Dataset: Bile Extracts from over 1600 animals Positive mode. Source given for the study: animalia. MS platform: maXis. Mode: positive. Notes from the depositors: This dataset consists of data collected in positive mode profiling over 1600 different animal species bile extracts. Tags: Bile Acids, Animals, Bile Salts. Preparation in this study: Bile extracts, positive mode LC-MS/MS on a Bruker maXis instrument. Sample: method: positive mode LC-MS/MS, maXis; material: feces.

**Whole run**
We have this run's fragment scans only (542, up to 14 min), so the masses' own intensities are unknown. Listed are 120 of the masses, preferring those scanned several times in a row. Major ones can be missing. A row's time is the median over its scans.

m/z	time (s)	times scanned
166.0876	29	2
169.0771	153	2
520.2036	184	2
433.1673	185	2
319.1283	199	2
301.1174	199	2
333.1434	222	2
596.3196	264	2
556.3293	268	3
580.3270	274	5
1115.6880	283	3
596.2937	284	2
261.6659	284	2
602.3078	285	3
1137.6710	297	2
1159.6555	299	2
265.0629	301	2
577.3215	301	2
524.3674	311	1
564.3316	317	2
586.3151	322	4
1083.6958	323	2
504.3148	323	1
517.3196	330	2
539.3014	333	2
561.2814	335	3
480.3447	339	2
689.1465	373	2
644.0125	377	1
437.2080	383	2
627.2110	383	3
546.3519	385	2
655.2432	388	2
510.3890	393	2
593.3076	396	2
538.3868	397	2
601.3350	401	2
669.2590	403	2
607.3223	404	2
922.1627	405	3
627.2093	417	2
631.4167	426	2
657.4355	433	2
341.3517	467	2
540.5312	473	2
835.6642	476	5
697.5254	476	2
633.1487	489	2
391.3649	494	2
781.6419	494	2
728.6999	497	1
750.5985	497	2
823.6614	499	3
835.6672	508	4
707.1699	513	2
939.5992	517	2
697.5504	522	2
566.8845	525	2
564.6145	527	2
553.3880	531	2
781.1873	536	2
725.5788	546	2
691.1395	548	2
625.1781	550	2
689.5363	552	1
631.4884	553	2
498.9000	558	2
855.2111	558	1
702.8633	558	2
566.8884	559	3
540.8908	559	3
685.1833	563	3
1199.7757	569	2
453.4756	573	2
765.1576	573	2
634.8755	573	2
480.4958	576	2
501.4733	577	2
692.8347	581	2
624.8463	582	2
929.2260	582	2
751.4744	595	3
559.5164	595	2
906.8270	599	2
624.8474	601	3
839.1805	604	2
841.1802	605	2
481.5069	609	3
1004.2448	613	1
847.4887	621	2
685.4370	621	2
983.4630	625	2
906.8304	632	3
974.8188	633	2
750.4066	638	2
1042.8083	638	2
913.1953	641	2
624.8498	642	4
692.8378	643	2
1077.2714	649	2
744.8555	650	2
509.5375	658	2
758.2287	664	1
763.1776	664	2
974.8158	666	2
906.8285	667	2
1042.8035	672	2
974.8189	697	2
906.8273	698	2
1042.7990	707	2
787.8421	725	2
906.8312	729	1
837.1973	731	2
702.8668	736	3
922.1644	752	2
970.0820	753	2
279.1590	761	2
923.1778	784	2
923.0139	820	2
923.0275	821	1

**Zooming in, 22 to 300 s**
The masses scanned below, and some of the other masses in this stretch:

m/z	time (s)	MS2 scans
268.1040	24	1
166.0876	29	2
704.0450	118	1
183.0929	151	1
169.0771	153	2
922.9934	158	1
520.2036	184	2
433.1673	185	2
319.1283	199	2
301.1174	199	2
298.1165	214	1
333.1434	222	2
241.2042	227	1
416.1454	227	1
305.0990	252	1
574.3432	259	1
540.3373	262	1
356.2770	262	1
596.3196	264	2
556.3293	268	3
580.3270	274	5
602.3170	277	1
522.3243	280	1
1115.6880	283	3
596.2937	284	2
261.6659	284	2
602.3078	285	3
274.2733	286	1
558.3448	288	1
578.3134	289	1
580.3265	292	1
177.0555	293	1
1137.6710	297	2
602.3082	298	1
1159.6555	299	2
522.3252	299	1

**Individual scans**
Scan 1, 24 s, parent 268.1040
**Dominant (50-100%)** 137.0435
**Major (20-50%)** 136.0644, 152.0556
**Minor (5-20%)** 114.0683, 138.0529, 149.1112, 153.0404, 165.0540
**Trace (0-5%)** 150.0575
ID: [M+H]+ of C10H13N5O4; best candidate, uncertain: Adenosine, Nc1ncnc2c1ncn2C1OC(CO)C(O)C1O. Class: Purine nucleosides.
Chance of each structure for C10H13N5O4 [M+H]+: Adenosine, Nc1ncnc2c1ncn2C1OC(CO)C(O)C1O 63%; 2'-Deoxyguanosine, N=c1nc(O)c2ncn(C3CC(O)C(CO)O3)c2[nH]1 3%; none of these 34%

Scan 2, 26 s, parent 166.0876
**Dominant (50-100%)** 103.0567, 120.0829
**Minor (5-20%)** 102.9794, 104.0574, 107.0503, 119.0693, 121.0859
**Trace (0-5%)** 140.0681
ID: Precursor loses CH2O2 to 120.0829. Formula candidates: C6H16NO2S+ 0.09.

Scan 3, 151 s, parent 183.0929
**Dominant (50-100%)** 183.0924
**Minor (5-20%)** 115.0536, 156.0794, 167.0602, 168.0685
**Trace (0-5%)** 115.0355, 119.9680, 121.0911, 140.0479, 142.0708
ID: Likely formula C12H10N2 ([M+H]+, ion C12H11N2+).
Chance of each structure for C12H10N2 [M+H]+: Marinoquinoline A, Cc1nc2ccccc2c2cc[nH]c12 8%; Cc1[nH]ccc2c3ccccc3nc1-2 (in silico) 6%; Marinoquinoline J, Cn1cc2nccc-2c2ccccc21 4%; none of these 82%

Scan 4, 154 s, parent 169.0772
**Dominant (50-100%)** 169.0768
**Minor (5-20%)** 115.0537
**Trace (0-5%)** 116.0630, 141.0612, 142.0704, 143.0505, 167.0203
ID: Likely formula C11H8N2 ([M+H]+, ion C11H9N2+). This scan alone may not settle the call.
Chance of each structure for C11H8N2 [M+H]+: Norharman, c1ccc2c(c1)[nH]c1cnccc12 25%; Carboline, c1ccc2c(c1)[nH]c1ncccc12 3%; none of these 72%

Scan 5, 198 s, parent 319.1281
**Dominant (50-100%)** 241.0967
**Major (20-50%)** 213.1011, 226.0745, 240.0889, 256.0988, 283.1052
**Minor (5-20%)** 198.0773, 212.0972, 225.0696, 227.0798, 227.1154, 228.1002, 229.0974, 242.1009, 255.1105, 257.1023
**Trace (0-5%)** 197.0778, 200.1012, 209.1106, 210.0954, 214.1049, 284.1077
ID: Likely formula C16H18N2O5 ([M+H]+, ion C16H19N2O5+).
Chance of each structure for C16H18N2O5 [M+H]+: C=CC1=C(C)C(O)(C=C2NC(=O)C(CCC(=O)O)=C2C)NC1=O 10%; C=CC1=C(C)C(=O)NC1(O)C=C1NC(=O)C(CCC(=O)O)=C1C 8%; C=CC1=C(C)C(=O)NC1=CC1(O)NC(=O)C(CCC(=O)O)=C1C 5%; none of these 77%

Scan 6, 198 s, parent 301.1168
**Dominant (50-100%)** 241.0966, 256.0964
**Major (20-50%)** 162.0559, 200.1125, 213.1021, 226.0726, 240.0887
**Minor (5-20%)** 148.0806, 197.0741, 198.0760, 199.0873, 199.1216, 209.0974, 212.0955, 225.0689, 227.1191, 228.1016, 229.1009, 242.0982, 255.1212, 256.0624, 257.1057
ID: Elutes with scan 5, and the two masses fit one molecule, C16H18N2O5, as [M+H]+ there and [M+H-H2O]+ here. That would make the ion C16H17N2O4+.
Chance of each structure for C16H16N2O4 [M+H]+: C=CC1=C(C)C(=CC2=NC(=O)C(CCC(=O)O)=C2C)NC1=O 14%; CCc1cc(=O)n(C)c2c1C(=O)C1=C(NC(O)C=C1C)C2=O 4%; none of these 82%

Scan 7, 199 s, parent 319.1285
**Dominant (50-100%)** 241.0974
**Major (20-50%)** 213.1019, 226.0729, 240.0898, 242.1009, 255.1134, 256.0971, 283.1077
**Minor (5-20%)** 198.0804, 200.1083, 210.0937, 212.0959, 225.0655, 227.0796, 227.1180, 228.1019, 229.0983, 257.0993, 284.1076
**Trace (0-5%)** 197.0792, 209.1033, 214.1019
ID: Likely formula C16H18N2O5 ([M+H]+, ion C16H19N2O5+).
Chance of each structure for C16H18N2O5 [M+H]+: C=CC1=C(C)C(O)(C=C2NC(=O)C(CCC(=O)O)=C2C)NC1=O 10%; C=CC1=C(C)C(=O)NC1(O)C=C1NC(=O)C(CCC(=O)O)=C1C 8%; C=CC1=C(C)C(=O)NC1=CC1(O)NC(=O)C(CCC(=O)O)=C1C 5%; none of these 77%

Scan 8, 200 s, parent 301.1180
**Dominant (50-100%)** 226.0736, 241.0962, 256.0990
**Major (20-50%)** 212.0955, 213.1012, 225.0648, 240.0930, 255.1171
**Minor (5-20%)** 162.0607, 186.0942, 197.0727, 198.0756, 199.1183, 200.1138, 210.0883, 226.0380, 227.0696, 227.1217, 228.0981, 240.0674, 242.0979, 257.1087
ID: Elutes with scan 5, and the two masses fit one molecule, C16H18N2O5, as [M+H]+ there and [M+H-H2O]+ here. So this ion is probably C16H17N2O4+.
Chance of each structure for C16H16N2O4 [M+H]+: C=CC1=C(C)C(=CC2=NC(=O)C(CCC(=O)O)=C2C)NC1=O 14%; CCc1cc(=O)n(C)c2c1C(=O)C1=C(NC(O)C=C1C)C2=O 4%; none of these 82%

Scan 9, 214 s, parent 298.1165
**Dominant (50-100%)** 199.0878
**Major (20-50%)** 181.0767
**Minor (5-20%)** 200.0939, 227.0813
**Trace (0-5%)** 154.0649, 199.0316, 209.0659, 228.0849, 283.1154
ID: Best ion formula, uncertain: C16H16N3O3+.
Chance of each structure for C16H15N3O3 [M+H]+: Cc1nc(C(=O)NC(C)C(=O)O)cc2c1[nH]c1ccccc12 48%; none of these 52%

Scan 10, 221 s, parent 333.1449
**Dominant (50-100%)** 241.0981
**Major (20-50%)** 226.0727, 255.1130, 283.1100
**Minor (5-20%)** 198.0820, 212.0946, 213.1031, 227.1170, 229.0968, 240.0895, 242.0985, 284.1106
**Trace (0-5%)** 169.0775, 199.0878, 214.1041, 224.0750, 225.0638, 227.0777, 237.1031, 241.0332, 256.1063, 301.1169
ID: Assigned ions: 283.1100 C16H15N2O3+, 255.1130 C15H15N2O2+, 241.0981 C14H13N2O2+, 213.1031 C13H13N2O+. Likely formula C17H20N2O5 ([M+H]+, ion C17H21N2O5+).

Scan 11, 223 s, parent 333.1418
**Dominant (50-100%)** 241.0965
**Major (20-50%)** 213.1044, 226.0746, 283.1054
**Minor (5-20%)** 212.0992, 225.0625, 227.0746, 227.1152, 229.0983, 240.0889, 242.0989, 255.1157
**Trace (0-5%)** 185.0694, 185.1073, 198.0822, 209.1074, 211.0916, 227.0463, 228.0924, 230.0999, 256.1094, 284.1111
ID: Likely formula C17H20N2O5 ([M+H]+, ion C17H21N2O5+).

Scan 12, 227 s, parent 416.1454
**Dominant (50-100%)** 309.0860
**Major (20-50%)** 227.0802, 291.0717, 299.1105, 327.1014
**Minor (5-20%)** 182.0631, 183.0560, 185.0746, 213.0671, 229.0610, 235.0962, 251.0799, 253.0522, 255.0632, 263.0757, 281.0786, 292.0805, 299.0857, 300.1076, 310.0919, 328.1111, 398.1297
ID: Ion formula C23H23NNaO5+; adduct and structure open. Another ion of the same compound would help confirm this.

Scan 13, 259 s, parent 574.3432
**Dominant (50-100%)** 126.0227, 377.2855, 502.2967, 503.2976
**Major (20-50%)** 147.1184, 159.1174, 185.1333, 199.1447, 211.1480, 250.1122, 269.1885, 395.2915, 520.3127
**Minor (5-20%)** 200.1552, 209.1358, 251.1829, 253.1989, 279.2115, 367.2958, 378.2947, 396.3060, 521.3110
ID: Precursor loses 3 H2O to 520.3127. Best ion formula, uncertain: C29H52NO8S+. Class: Steroids and steroid derivatives.

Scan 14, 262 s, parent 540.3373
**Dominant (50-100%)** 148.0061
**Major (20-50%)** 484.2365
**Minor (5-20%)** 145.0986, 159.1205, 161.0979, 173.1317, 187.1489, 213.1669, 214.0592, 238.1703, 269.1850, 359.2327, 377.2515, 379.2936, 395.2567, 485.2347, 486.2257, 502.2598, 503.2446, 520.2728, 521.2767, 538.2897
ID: Best ion formula, uncertain: C29H50NO6S+. This scan alone may not settle the call.

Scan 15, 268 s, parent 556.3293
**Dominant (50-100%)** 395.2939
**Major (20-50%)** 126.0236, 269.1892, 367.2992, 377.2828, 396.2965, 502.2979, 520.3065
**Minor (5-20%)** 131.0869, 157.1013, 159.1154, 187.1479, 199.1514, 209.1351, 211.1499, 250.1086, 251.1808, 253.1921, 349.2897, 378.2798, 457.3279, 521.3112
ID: Level 3: related to the [M+H]+ ion of a known compound, CC(C=CC(=O)NCCS(=O)(=O)O)C1CCC2C3C(O)C(O)C4CC(O)CCC4(C)C3CCC12C, with +C3H6 (+42.0470 Da). Formula C29H49NO7S, [M+H]+. Treat the relationship as a lead only.

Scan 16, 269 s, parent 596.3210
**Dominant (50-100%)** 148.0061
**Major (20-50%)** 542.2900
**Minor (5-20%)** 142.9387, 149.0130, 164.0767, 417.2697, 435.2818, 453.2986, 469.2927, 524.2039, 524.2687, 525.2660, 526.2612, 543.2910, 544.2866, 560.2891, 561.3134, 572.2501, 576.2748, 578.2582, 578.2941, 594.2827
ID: Ion formula C29H51NNaO8S+; adduct and structure open. Class: Steroids and steroid derivatives.

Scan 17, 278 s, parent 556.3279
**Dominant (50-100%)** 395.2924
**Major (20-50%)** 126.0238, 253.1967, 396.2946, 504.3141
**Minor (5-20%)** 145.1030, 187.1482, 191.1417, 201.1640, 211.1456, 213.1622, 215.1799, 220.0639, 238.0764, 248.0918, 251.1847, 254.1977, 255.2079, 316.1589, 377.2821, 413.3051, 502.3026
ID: Peaks explained: 395.2924 C27H39O2+, 255.2079 C19H27+, 201.1640 C15H21+, 187.1482 C14H19+. Ion formula C29H50NO7S+; adduct and structure open. Class: Steroids and steroid derivatives.

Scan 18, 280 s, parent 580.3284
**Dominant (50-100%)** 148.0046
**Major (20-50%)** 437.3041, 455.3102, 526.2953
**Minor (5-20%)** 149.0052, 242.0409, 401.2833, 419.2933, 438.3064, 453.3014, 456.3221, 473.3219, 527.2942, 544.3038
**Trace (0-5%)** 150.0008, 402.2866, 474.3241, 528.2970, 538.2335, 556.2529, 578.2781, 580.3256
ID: Likely formula C29H51NO7S ([M+Na]+, ion C29H51NNaO7S+). Class: Steroids and steroid derivatives.
Chance of each structure for C29H51NO7S [M+Na]+: CC(CCCC(C)C1CCC2C3C(O)CC4CC(O)CCC4(C)C3CC(O)C12C)C(=O)NCCS(=O)(=O)O 8%; CC(CCCC(C)C1C(O)CC2C3C(O)CC4CC(O)CCC4(C)C3CCC21C)C(=O)NCCS(=O)(=O)O (in silico) 5%; CC(CCCC(C)C1CCC2C3C(O)CC4CC(O)CC(O)C4(C)C3CCC12C)C(=O)NCCS(=O)(=O)O 4%; none of these 83%

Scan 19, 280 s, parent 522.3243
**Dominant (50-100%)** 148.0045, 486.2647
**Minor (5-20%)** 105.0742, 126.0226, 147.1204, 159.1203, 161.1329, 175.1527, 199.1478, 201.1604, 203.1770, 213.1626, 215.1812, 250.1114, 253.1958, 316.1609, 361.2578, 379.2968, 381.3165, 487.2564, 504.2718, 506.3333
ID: Likely formula C29H51NO7S ([M+H-2H2O]+, ion C29H48NO5S+). Class: Steroids and steroid derivatives. This scan alone may not settle the call.

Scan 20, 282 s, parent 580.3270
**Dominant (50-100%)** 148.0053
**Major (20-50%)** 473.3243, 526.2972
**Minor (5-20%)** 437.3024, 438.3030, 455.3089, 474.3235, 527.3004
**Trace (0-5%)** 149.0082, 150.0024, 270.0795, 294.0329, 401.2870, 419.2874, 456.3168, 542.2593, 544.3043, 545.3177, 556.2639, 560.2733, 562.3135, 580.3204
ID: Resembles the [M+Na]+ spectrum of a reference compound (CC(CCC(=O)NCCS(=O)(=O)O)C1C(O)CC2C3C(O)CC4CC(O)CCC4(C)C3CCC21C, m/z 538.2809); the precursor differs by +C3H6. Ion C29H51NNaO7S+, neutral C29H51NO7S. The link is tentative.

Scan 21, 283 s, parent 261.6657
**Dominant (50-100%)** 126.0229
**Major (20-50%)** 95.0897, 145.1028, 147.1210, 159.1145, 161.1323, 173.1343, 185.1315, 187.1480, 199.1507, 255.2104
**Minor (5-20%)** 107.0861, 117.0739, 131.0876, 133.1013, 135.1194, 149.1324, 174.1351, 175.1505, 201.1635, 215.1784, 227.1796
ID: Unknown.

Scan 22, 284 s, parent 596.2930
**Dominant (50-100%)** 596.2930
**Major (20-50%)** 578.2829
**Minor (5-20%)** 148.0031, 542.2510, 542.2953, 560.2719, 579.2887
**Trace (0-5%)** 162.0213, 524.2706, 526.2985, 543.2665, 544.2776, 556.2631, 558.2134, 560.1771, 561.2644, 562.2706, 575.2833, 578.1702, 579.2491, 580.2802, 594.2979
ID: Precursor loses H2O to 578.2829, 2 H2O to 560.2719. Formula candidates: C32H42N3O8+ 0.21.

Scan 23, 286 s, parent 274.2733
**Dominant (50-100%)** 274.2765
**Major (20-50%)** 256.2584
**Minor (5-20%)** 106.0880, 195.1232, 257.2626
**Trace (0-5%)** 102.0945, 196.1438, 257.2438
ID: Ion formula C16H36NO2+; adduct and structure open. This scan alone may not settle the call.

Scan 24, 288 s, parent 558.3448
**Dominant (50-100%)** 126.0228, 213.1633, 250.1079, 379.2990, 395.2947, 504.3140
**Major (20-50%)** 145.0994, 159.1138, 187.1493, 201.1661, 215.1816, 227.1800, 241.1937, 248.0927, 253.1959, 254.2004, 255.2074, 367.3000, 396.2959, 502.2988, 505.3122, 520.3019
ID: Precursor loses 3 H2O to 504.3140. Assigned ions: 504.3140 C29H46NO4S+, 250.1079 C13H16NO4+, 213.1633 C16H21+, 126.0228 C2H8NO3S+. Tentatively CC(CCCC(C)C1CCC2C3C(O)CC4CC(O)CCC4(C)C3CC(O)C12C)C(=O)NCCS(=O)(=O)O or a related isomer (C29H51NO7S, [M+H]+). Class: Steroids and steroid derivatives.
Chance of each structure for C29H51NO7S [M+H]+: CC(CCCC(C)C1CCC2C3C(O)CC4CC(O)CCC4(C)C3CC(O)C12C)C(=O)NCCS(=O)(=O)O 14%; CC(CCCC(C)C1C(O)CC2C3C(O)CC4CC(O)CCC4(C)C3CCC21C)C(=O)NCCS(=O)(=O)O (in silico) 7%; CC(CCCC(C)C1CCC2C3C(O)CC4CC(O)CC(O)C4(C)C3CCC12C)C(=O)NCCS(=O)(=O)O 4%; none of these 75%

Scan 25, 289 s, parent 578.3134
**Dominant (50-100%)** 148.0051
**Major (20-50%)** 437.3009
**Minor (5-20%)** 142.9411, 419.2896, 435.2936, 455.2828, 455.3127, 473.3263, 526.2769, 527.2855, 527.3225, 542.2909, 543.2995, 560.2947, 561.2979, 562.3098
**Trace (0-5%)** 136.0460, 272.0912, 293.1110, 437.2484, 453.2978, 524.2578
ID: Precursor loses 2 H2O to 542.2909. Likely formula C29H49NO7S ([M+Na]+, ion C29H49NNaO7S+). Class: Steroids and steroid derivatives. This scan alone may not settle the call.

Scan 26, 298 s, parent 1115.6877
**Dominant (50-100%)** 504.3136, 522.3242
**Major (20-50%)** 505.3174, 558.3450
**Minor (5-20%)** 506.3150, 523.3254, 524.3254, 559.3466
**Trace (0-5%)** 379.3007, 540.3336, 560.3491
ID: Comes out with scan 24, and together they fit one molecule, C29H51NO7S, as [M+H]+ there and [2M+H]+ here. So this ion is probably C58H103N2O14S2+.

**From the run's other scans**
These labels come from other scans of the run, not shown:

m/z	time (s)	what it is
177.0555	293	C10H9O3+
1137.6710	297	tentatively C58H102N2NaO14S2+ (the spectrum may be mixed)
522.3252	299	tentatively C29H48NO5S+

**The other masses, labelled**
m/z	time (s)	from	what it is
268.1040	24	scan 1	tentatively Adenosine, C10H13N5O4 [M+H]+
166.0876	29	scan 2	no label
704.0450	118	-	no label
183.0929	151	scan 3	probably C12H10N2 [M+H]+
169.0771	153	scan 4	probably C11H8N2 [M+H]+
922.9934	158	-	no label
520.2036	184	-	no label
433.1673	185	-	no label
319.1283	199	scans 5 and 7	probably C16H18N2O5 [M+H]+
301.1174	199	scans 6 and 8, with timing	probably [M+H-H2O]+ of the molecule that gives 319.1283 (C16H18N2O5)
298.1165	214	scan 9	tentatively C16H16N3O3+
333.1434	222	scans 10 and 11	probably C17H20N2O5 [M+H]+
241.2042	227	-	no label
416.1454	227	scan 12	probably C23H23NNaO5+
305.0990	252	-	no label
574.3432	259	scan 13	tentatively C29H52NO8S+
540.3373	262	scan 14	tentatively C29H50NO6S+
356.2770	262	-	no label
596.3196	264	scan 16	C29H51NNaO8S+
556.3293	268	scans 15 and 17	probably C29H49NO7S [M+H]+
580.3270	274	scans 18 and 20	probably C29H51NO7S [M+Na]+
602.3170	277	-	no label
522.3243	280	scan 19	probably C29H51NO7S [M+H-2H2O]+
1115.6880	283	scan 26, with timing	probably [2M+H]+ of the molecule that gives 558.3448 (C29H51NO7S)
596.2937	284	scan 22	no label
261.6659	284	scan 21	no label
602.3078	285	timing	probably [M+2Na-H]+ of the molecule that gives 558.3448 (C29H51NO7S)
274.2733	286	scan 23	probably C16H36NO2+
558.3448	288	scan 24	tentatively CC(CCCC(C)C1CCC2C3C(O)CC4CC(O)CCC4(C)C3CC(O)C12C)C(=O)NCCS(=O)(=O)O or an isomer, C29H51NO7S [M+H]+
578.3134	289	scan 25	probably C29H49NO7S [M+Na]+
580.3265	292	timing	probably [M+Na]+ of the molecule that gives 558.3448 (C29H51NO7S)
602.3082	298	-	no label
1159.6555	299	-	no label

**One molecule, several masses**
- At 199 s, 2 masses probably come from one molecule, C16H18N2O5: 319.1283 [M+H]+ and 301.1174 [M+H-H2O]+.
- At 288 s, 4 masses probably come from one molecule, tentatively CC(CCCC(C)C1CCC2C3C(O)CC4CC(O)CCC4(C)C3CC(O)C12C)C(=O)NCCS(=O)(=O)O or an isomer (C29H51NO7S): 558.3448 [M+H]+, 580.3265 [M+Na]+, 602.3078 [M+2Na-H]+ and 1115.6880 [2M+H]+.